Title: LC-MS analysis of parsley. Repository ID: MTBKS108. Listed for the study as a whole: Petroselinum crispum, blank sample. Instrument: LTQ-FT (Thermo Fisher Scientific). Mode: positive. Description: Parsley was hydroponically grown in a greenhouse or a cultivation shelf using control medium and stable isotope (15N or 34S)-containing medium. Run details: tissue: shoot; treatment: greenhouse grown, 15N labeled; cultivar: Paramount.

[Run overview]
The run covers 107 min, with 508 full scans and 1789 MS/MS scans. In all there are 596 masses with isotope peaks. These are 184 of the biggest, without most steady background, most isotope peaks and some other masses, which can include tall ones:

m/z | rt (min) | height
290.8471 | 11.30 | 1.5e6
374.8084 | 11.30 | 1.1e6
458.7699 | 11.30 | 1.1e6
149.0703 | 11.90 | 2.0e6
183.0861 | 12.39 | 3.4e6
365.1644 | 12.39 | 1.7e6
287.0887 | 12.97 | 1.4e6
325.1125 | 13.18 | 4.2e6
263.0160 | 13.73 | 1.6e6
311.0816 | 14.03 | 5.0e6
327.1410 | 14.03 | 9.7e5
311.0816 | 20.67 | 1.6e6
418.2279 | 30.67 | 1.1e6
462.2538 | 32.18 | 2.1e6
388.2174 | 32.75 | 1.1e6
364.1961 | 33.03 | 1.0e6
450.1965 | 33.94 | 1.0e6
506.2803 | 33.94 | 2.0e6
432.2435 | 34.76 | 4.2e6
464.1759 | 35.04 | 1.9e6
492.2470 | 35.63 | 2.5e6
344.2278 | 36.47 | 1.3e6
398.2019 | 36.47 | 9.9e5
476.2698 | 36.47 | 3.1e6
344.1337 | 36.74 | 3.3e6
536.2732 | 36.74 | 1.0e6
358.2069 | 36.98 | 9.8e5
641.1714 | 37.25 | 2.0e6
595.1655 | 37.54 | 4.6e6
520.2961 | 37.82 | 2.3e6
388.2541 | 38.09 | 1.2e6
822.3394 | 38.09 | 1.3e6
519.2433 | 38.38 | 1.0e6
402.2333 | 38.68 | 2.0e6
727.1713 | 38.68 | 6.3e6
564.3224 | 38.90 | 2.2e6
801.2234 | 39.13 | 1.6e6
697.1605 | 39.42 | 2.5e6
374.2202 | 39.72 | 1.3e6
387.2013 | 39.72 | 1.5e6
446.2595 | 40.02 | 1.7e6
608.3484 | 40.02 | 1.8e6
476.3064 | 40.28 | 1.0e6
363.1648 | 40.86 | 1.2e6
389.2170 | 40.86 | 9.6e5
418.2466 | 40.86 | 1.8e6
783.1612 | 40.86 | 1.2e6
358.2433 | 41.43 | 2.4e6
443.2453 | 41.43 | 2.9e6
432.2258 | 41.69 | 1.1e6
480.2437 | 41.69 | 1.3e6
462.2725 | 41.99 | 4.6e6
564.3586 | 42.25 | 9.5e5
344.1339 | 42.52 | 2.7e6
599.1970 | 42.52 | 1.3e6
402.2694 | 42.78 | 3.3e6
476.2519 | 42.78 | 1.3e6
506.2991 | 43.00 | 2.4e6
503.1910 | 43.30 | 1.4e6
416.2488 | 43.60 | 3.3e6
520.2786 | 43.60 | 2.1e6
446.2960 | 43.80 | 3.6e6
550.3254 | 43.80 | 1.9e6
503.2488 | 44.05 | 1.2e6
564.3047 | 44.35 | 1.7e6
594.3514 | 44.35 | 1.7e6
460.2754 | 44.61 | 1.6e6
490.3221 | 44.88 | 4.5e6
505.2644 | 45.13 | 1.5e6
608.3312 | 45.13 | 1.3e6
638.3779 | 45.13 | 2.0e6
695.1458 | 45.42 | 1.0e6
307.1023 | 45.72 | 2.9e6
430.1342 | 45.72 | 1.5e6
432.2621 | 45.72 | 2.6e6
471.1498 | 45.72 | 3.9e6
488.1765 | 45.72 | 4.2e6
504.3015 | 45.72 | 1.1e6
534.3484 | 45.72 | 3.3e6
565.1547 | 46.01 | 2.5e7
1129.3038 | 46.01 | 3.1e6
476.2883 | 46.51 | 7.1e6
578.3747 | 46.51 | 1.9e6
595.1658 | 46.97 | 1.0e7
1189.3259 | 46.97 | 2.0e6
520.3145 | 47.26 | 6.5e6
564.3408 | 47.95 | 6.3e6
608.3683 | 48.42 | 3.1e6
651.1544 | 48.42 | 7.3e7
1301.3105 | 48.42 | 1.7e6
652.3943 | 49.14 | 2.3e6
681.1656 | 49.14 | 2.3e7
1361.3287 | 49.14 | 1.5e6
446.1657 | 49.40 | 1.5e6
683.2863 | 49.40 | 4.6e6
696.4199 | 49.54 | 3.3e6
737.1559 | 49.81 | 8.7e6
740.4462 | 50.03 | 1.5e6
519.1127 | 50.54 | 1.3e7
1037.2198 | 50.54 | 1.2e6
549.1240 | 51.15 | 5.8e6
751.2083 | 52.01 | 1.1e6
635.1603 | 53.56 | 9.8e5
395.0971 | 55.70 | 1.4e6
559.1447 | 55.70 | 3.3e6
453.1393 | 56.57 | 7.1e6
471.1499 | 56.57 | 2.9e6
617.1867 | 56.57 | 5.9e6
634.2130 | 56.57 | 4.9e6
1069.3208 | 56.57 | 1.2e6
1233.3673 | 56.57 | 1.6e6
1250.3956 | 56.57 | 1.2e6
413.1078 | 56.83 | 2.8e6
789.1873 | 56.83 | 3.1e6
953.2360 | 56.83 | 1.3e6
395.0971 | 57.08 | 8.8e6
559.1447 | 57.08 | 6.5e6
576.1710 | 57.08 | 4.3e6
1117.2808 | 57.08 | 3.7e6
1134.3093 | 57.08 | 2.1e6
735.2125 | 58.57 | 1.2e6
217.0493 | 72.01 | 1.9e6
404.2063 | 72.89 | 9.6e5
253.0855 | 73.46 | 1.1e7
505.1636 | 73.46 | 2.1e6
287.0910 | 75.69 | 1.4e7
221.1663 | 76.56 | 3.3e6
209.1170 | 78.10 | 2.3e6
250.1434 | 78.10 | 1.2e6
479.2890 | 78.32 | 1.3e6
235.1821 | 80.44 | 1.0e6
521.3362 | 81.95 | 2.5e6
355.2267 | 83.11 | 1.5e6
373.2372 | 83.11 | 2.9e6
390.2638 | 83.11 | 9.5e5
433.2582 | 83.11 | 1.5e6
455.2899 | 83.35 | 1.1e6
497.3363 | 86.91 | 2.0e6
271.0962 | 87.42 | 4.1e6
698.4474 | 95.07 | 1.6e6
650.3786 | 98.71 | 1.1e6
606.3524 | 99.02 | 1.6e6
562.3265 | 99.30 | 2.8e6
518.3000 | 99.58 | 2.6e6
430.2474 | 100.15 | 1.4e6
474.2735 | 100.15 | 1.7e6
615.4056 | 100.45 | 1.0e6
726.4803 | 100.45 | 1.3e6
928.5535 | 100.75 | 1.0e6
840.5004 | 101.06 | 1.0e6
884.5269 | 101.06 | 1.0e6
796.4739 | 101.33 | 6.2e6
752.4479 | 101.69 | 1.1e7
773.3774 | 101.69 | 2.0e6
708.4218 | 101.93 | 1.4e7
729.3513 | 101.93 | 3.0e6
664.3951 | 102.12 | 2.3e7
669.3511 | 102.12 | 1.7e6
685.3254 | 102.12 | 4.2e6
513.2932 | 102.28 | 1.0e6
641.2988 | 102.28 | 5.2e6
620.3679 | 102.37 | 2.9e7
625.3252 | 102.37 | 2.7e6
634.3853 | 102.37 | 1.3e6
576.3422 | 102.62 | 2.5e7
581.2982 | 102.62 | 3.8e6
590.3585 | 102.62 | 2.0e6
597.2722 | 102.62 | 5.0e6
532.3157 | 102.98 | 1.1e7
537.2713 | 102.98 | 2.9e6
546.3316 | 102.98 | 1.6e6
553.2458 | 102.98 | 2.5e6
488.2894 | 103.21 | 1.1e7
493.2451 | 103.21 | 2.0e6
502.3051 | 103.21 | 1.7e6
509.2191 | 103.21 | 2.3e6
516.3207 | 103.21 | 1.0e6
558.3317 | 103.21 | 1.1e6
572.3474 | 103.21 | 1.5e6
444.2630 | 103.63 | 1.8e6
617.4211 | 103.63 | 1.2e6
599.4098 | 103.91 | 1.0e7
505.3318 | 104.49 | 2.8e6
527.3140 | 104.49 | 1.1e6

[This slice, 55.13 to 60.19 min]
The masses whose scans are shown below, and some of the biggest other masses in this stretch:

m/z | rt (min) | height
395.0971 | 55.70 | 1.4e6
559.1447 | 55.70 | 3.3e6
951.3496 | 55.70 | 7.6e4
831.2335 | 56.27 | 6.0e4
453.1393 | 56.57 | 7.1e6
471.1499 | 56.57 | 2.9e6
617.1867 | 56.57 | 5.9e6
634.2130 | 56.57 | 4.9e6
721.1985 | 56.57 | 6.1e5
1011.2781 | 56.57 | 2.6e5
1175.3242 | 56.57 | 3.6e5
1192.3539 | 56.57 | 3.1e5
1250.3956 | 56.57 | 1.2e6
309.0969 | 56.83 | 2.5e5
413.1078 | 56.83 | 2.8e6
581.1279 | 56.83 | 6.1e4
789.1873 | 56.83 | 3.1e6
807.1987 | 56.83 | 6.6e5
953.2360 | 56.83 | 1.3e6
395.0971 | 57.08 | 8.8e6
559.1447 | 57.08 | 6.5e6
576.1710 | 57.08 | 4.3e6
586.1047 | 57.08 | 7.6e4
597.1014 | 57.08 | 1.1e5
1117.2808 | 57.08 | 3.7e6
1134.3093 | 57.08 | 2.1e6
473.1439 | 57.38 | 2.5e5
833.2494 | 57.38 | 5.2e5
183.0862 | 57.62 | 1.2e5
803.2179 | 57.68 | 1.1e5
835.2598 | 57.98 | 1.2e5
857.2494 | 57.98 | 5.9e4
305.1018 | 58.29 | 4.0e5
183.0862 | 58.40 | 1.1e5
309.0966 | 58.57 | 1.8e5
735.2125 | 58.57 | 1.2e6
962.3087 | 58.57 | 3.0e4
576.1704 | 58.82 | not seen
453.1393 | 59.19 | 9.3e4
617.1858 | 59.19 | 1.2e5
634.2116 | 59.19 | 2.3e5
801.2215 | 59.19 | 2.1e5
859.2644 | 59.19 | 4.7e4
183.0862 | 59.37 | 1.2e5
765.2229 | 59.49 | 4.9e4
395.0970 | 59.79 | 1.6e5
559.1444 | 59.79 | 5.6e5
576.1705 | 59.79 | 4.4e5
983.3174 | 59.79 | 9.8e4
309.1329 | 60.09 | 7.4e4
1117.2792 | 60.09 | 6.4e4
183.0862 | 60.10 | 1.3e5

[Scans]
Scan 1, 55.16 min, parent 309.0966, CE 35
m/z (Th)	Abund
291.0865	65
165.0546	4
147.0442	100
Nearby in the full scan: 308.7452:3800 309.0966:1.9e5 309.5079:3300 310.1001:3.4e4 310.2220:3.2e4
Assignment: Precursor loses H2O to 291.0865, C6H10O5 to 147.0442. Candidate ion formulas, none certain: C15H17O7+ 0.93. Assuming C15H17O7+: fragments: 291.0865 C15H15O6+, 147.0442 C9H7O2+. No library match.

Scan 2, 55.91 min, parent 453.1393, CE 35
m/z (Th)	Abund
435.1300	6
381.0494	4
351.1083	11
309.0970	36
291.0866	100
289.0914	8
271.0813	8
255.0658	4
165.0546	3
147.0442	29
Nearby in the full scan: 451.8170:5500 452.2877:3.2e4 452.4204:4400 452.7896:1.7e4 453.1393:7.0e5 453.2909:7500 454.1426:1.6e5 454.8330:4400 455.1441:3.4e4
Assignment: Ion formula C21H25O11+; adduct and structure open.
Fragment ions: 435.1300 C21H23O10+ | 351.1083 C17H19O8+ | 309.0970 C15H17O7+ | 291.0866 C15H15O6+ | 289.0914 C12H17O8+ | 271.0813 C12H15O7+ | 255.0658 C15H11O4+ | 147.0442 C9H7O2+

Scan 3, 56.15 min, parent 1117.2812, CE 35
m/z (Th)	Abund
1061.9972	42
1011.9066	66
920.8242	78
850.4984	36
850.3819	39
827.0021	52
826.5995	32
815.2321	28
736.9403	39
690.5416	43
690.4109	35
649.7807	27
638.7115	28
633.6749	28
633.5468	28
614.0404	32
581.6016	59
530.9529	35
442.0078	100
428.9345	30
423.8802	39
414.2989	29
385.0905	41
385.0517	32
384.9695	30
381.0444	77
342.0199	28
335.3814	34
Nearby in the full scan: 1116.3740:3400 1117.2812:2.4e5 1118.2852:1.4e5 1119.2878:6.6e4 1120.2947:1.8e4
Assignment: Tentative composition C54H53O26+. Some main peaks are unassigned, so the spectrum may be mixed.

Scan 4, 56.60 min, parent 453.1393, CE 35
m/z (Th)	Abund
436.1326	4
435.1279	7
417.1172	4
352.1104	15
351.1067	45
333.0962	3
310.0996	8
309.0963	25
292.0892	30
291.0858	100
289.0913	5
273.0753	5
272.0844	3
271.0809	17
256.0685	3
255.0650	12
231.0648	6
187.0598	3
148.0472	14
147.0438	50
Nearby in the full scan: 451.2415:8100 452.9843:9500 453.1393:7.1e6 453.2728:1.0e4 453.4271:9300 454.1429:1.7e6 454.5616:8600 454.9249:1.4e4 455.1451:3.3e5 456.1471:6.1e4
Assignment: Ion formula C21H25O11+; adduct and structure open.
Fragment ions: 435.1279 C21H23O10+ | 417.1172 C21H21O9+ | 351.1067 C17H19O8+ | 309.0963 C15H17O7+ | 291.0858 C15H15O6+ | 289.0913 C12H17O8+ | 273.0753 C15H13O5+ | 271.0809 C12H15O7+ | 255.0650 C15H11O4+ | 231.0648 C13H11O4+ | 147.0438 C9H7O2+

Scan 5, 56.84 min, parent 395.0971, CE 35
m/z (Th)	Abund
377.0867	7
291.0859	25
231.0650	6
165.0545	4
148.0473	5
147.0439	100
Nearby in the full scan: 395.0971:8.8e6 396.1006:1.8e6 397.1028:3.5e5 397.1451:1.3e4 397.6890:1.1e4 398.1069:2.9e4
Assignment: Ion formula C18H19O10+; adduct and structure open. Likely class: Cinnamic acids and derivatives.
Fragment ions: 377.0867 C18H17O9+ | 291.0859 C15H15O6+ | 231.0650 C13H11O4+ | 147.0439 C9H7O2+

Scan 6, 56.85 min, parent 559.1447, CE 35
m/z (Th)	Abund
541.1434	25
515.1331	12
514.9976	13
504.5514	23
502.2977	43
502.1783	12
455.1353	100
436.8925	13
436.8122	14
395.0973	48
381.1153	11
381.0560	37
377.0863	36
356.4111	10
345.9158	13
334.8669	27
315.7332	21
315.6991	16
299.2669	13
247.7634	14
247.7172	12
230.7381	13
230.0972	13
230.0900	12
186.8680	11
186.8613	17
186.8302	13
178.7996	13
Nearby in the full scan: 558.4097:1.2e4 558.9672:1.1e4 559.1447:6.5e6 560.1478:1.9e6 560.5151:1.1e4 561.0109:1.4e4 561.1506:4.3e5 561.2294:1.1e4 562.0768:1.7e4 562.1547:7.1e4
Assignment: Tentative composition C27H27O13+. A better scan would help confirm this. Some main peaks are unassigned, so the spectrum may be mixed.

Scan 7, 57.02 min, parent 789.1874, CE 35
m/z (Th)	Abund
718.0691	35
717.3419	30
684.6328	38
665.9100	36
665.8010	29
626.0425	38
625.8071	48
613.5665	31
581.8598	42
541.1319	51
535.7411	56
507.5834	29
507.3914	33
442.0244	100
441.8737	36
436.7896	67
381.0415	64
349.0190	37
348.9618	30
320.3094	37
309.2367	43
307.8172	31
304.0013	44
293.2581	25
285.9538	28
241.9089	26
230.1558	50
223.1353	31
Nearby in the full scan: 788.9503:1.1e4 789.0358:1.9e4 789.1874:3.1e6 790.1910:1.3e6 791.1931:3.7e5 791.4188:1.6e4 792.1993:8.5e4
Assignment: Tentative composition C36H37O20+. A better scan would help confirm this. Some main peaks are unassigned, so the spectrum may be mixed.

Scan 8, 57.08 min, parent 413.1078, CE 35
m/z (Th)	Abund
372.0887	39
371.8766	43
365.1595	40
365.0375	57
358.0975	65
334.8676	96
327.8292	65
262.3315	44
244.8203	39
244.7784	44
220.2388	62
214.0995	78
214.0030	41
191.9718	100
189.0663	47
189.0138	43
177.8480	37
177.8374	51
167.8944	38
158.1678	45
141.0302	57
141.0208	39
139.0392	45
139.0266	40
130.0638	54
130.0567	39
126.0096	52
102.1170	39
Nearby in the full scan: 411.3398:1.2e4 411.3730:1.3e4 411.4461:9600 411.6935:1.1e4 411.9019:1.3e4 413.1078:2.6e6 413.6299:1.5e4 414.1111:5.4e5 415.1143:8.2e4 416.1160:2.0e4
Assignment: Tentative composition C18H21O11+. This ion alone may not settle the call. Some main peaks are unassigned, so the spectrum may be mixed.

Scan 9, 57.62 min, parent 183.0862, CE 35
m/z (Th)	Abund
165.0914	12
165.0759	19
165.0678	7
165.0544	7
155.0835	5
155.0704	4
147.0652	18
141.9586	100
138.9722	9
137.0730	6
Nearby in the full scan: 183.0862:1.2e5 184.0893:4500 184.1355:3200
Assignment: Ion formula C6H15O6+; adduct and structure open. Some main peaks are unassigned, so the spectrum may be mixed.

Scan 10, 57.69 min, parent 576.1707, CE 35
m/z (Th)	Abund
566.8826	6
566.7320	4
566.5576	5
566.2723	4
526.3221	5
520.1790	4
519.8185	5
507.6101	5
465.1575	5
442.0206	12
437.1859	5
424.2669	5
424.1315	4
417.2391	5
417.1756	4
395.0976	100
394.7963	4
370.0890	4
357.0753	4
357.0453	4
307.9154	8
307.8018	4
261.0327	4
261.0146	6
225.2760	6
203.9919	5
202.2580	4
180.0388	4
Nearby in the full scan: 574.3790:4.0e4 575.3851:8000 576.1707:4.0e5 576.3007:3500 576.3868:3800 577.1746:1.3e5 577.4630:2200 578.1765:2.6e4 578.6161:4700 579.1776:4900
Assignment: Tentative composition C27H30NO13+.
Fragment ions: 395.0976 C18H19O10+

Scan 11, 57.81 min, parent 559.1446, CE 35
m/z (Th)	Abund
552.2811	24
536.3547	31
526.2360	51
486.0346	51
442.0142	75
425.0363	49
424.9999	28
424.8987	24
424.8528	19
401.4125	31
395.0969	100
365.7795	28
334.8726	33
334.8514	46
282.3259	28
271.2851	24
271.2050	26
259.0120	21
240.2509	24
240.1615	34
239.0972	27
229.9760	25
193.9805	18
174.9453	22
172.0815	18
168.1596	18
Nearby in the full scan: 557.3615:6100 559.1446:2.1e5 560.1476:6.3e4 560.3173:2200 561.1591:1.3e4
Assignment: Tentative composition C27H27O13+. Some main peaks are unassigned, so the spectrum may be mixed.

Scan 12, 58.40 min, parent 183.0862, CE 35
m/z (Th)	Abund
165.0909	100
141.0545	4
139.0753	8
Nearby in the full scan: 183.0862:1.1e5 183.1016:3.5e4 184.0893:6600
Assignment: Tentative composition C6H15O6+. Some main peaks are unassigned, so the spectrum may be mixed.

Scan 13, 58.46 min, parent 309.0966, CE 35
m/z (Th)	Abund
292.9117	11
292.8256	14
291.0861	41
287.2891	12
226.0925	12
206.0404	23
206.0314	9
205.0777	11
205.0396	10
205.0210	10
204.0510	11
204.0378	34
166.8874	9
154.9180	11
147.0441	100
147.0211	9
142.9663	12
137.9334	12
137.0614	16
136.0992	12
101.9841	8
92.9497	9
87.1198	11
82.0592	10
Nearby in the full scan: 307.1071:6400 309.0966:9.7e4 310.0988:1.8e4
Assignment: Tentative composition C15H17O7+. Some main peaks are unassigned, so the spectrum may be mixed.

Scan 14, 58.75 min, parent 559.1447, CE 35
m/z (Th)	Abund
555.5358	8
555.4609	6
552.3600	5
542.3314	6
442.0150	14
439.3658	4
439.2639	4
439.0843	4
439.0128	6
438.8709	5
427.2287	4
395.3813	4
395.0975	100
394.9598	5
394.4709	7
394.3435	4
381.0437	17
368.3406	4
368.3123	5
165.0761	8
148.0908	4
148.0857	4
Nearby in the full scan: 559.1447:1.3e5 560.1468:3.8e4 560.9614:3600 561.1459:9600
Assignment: Candidate ion formulas, none certain: C27H27O13+ 0.49. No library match.

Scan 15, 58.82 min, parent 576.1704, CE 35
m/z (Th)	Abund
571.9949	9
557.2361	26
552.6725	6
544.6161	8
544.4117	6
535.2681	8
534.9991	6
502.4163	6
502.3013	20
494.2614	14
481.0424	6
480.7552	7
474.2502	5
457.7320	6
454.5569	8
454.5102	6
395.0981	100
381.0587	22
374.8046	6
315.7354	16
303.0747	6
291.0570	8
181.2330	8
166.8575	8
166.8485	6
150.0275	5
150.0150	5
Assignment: Tentative composition C27H30NO13+.
Fragment ions: 395.0981 C18H19O10+ | 291.0570 C7H15O12+

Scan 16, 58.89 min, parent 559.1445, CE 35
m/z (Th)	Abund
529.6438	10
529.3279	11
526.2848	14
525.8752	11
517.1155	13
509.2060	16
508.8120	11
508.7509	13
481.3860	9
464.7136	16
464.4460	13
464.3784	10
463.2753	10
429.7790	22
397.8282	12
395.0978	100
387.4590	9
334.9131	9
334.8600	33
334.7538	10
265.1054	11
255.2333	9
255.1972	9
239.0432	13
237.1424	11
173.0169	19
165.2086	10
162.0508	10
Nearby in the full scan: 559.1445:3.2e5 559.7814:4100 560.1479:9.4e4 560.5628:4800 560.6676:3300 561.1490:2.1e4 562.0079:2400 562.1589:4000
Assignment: Tentative composition C27H27O13+. Some main peaks are unassigned, so the spectrum may be mixed.

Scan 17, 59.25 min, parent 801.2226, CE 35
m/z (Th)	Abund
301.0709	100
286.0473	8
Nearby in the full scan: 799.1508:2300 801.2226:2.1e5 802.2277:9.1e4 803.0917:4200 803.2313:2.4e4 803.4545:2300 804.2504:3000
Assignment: Likely formula C38H41O19 ([M]+, ion C38H41O19+). Likely class: Flavonoids. A better scan would help confirm this.
Fragment ions: 301.0709 C16H13O6+
Possible structures for C38H41O19 [M]+ (probability): COc1cc(C=CC(=O)OCC2OC(Oc3cc4c(OC5OC(CO)C(O)C(O)C5O)cc(O)cc4[o+]c3-c3ccc(O)c(OC)c3)C(O)C(O)C2O)ccc1O (in silico), p=0.07 | COc1cc(C=CC(=O)OCC2OC(OCC3OC(Oc4cc5c(O)cc(O)cc5[o+]c4-c4ccc(O)c(OC)c4)C(O)C(O)C3O)C(O)C(O)C2O)ccc1O (in silico), p=0.03 | something else, p=0.90

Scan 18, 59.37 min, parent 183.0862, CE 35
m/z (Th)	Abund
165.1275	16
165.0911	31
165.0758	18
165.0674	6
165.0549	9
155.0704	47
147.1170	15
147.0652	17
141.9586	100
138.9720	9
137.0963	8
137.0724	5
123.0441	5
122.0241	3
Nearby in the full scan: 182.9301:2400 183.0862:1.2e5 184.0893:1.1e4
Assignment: Ion formula C6H15O6+; adduct and structure open. Some main peaks are unassigned, so the spectrum may be mixed.

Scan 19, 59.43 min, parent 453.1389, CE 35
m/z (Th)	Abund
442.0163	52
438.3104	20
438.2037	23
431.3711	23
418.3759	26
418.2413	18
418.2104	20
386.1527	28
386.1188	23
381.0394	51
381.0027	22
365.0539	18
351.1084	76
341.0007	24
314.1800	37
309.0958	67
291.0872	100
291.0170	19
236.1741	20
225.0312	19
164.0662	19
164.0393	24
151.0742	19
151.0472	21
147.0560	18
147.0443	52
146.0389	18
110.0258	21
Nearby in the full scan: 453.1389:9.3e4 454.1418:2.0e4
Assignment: Ion formula C21H25O11+; adduct and structure open. Some main peaks are unassigned, so the spectrum may be mixed.

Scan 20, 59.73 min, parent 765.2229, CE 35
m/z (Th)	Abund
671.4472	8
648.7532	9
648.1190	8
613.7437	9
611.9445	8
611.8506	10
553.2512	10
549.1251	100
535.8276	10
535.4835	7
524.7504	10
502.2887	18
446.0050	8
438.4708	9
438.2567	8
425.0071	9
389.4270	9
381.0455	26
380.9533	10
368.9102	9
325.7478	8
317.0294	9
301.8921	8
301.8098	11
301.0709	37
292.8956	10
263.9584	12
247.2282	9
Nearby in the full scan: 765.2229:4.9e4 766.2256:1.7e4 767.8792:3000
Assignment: Tentative composition C35H41O19+.
Fragment ions: 549.1251 C25H25O14+ | 381.0455 C16H13O11+ | 317.0294 C15H9O8+ | 301.0709 C16H13O6+

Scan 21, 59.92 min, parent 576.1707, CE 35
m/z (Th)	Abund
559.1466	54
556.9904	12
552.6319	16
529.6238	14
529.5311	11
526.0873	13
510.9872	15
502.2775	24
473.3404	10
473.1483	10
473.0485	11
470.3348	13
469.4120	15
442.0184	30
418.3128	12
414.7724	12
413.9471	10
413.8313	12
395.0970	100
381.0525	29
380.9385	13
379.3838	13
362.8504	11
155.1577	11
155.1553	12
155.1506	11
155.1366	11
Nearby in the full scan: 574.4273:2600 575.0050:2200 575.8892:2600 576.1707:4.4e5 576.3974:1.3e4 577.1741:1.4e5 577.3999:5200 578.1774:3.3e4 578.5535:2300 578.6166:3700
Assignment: Tentative composition C27H30NO13+. Some main peaks are unassigned, so the spectrum may be mixed.

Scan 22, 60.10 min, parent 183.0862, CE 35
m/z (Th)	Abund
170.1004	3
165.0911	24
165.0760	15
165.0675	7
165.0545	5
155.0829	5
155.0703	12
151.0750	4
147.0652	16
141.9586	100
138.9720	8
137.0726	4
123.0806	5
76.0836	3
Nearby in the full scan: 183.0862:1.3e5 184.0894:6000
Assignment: Ion formula C6H15O6+; adduct and structure open. Some main peaks are unassigned, so the spectrum may be mixed.

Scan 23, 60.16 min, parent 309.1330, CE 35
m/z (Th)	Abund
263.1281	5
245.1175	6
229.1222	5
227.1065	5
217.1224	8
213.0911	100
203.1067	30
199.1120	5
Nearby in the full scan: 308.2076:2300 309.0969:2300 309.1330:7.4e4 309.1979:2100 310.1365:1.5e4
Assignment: Likely formula C16H20O6 ([M+H]+, ion C16H21O6+).
Fragment ions: 263.1281 C15H19O4+ | 245.1175 C15H17O3+ | 229.1222 C15H17O2+ | 227.1065 C15H15O2+ | 217.1224 C14H17O2+ | 213.0911 C14H13O2+ | 203.1067 C13H15O2+ | 199.1120 C14H15O+

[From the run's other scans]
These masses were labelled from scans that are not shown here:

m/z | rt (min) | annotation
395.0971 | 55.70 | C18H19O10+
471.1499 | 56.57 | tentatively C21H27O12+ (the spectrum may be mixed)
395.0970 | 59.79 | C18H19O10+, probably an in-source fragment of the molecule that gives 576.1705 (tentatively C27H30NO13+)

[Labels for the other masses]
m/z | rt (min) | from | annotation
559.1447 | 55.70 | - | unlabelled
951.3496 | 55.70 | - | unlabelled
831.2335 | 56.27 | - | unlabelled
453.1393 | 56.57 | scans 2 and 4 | C21H25O11+
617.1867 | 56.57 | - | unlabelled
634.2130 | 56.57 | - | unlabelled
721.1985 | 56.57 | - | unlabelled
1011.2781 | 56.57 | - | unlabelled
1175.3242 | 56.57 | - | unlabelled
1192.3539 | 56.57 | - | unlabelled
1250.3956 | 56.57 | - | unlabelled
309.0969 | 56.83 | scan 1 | unlabelled
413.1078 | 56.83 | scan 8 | tentatively C18H21O11+ (the spectrum may be mixed)
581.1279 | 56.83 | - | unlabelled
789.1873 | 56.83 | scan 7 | tentatively C36H37O20+ (the spectrum may be mixed)
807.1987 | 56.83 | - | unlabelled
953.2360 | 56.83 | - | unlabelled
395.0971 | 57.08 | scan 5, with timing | C18H19O10+, probably an in-source fragment of the molecule that gives 559.1447 (tentatively C27H26O13)
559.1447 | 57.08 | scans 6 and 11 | tentatively C27H27O13+ (the spectrum may be mixed), which with 597.1014, 1134.3093 and 395.0971 fits [M+H]+ of C27H26O13
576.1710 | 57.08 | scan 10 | tentatively C27H30NO13+
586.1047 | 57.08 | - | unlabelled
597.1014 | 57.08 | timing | probably [M+K]+ of the molecule that gives 559.1447 (tentatively C27H26O13)
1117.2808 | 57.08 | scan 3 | tentatively C54H53O26+ (the spectrum may be mixed)
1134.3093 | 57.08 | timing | probably [2M+NH4]+ of the molecule that gives 559.1447 (tentatively C27H26O13)
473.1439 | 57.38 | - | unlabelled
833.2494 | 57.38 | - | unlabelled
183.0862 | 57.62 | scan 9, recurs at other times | probably C6H15O6+ (the spectrum may be mixed) (perhaps background, or a peak's tail)
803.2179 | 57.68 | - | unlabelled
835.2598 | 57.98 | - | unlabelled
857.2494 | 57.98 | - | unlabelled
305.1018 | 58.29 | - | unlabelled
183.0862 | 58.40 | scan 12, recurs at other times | tentatively C6H15O6+ (the spectrum may be mixed) (perhaps background, or a peak's tail)
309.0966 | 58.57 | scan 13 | tentatively C15H17O7+ (the spectrum may be mixed)
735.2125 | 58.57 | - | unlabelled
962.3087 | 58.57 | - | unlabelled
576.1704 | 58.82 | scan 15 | tentatively C27H30NO13+ (not in the survey scan, so doubtful)
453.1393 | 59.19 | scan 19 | probably C21H25O11+ (the spectrum may be mixed)
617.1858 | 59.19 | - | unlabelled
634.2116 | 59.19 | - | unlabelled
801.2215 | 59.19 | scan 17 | probably C38H41O19 [M]+
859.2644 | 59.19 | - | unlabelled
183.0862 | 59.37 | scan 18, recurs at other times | probably C6H15O6+ (the spectrum may be mixed) (perhaps background, or a peak's tail)
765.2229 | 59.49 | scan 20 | tentatively C35H41O19+
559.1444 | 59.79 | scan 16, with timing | C27H27O13+, probably an in-source fragment of the molecule that gives 576.1705 (tentatively C27H30NO13+)
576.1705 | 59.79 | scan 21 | tentatively C27H30NO13+ (the spectrum may be mixed)
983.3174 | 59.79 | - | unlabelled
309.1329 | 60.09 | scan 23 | probably C16H20O6 [M+H]+
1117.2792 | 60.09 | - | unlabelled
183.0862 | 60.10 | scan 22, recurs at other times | probably C6H15O6+ (the spectrum may be mixed) (perhaps background, or a peak's tail)

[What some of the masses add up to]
- At 57.08 min, 4 masses probably come from one molecule, C27H26O13: 559.1447 [M+H]+, 597.1014 [M+K]+, 1134.3093 [2M+NH4]+ and 395.0971 fragment.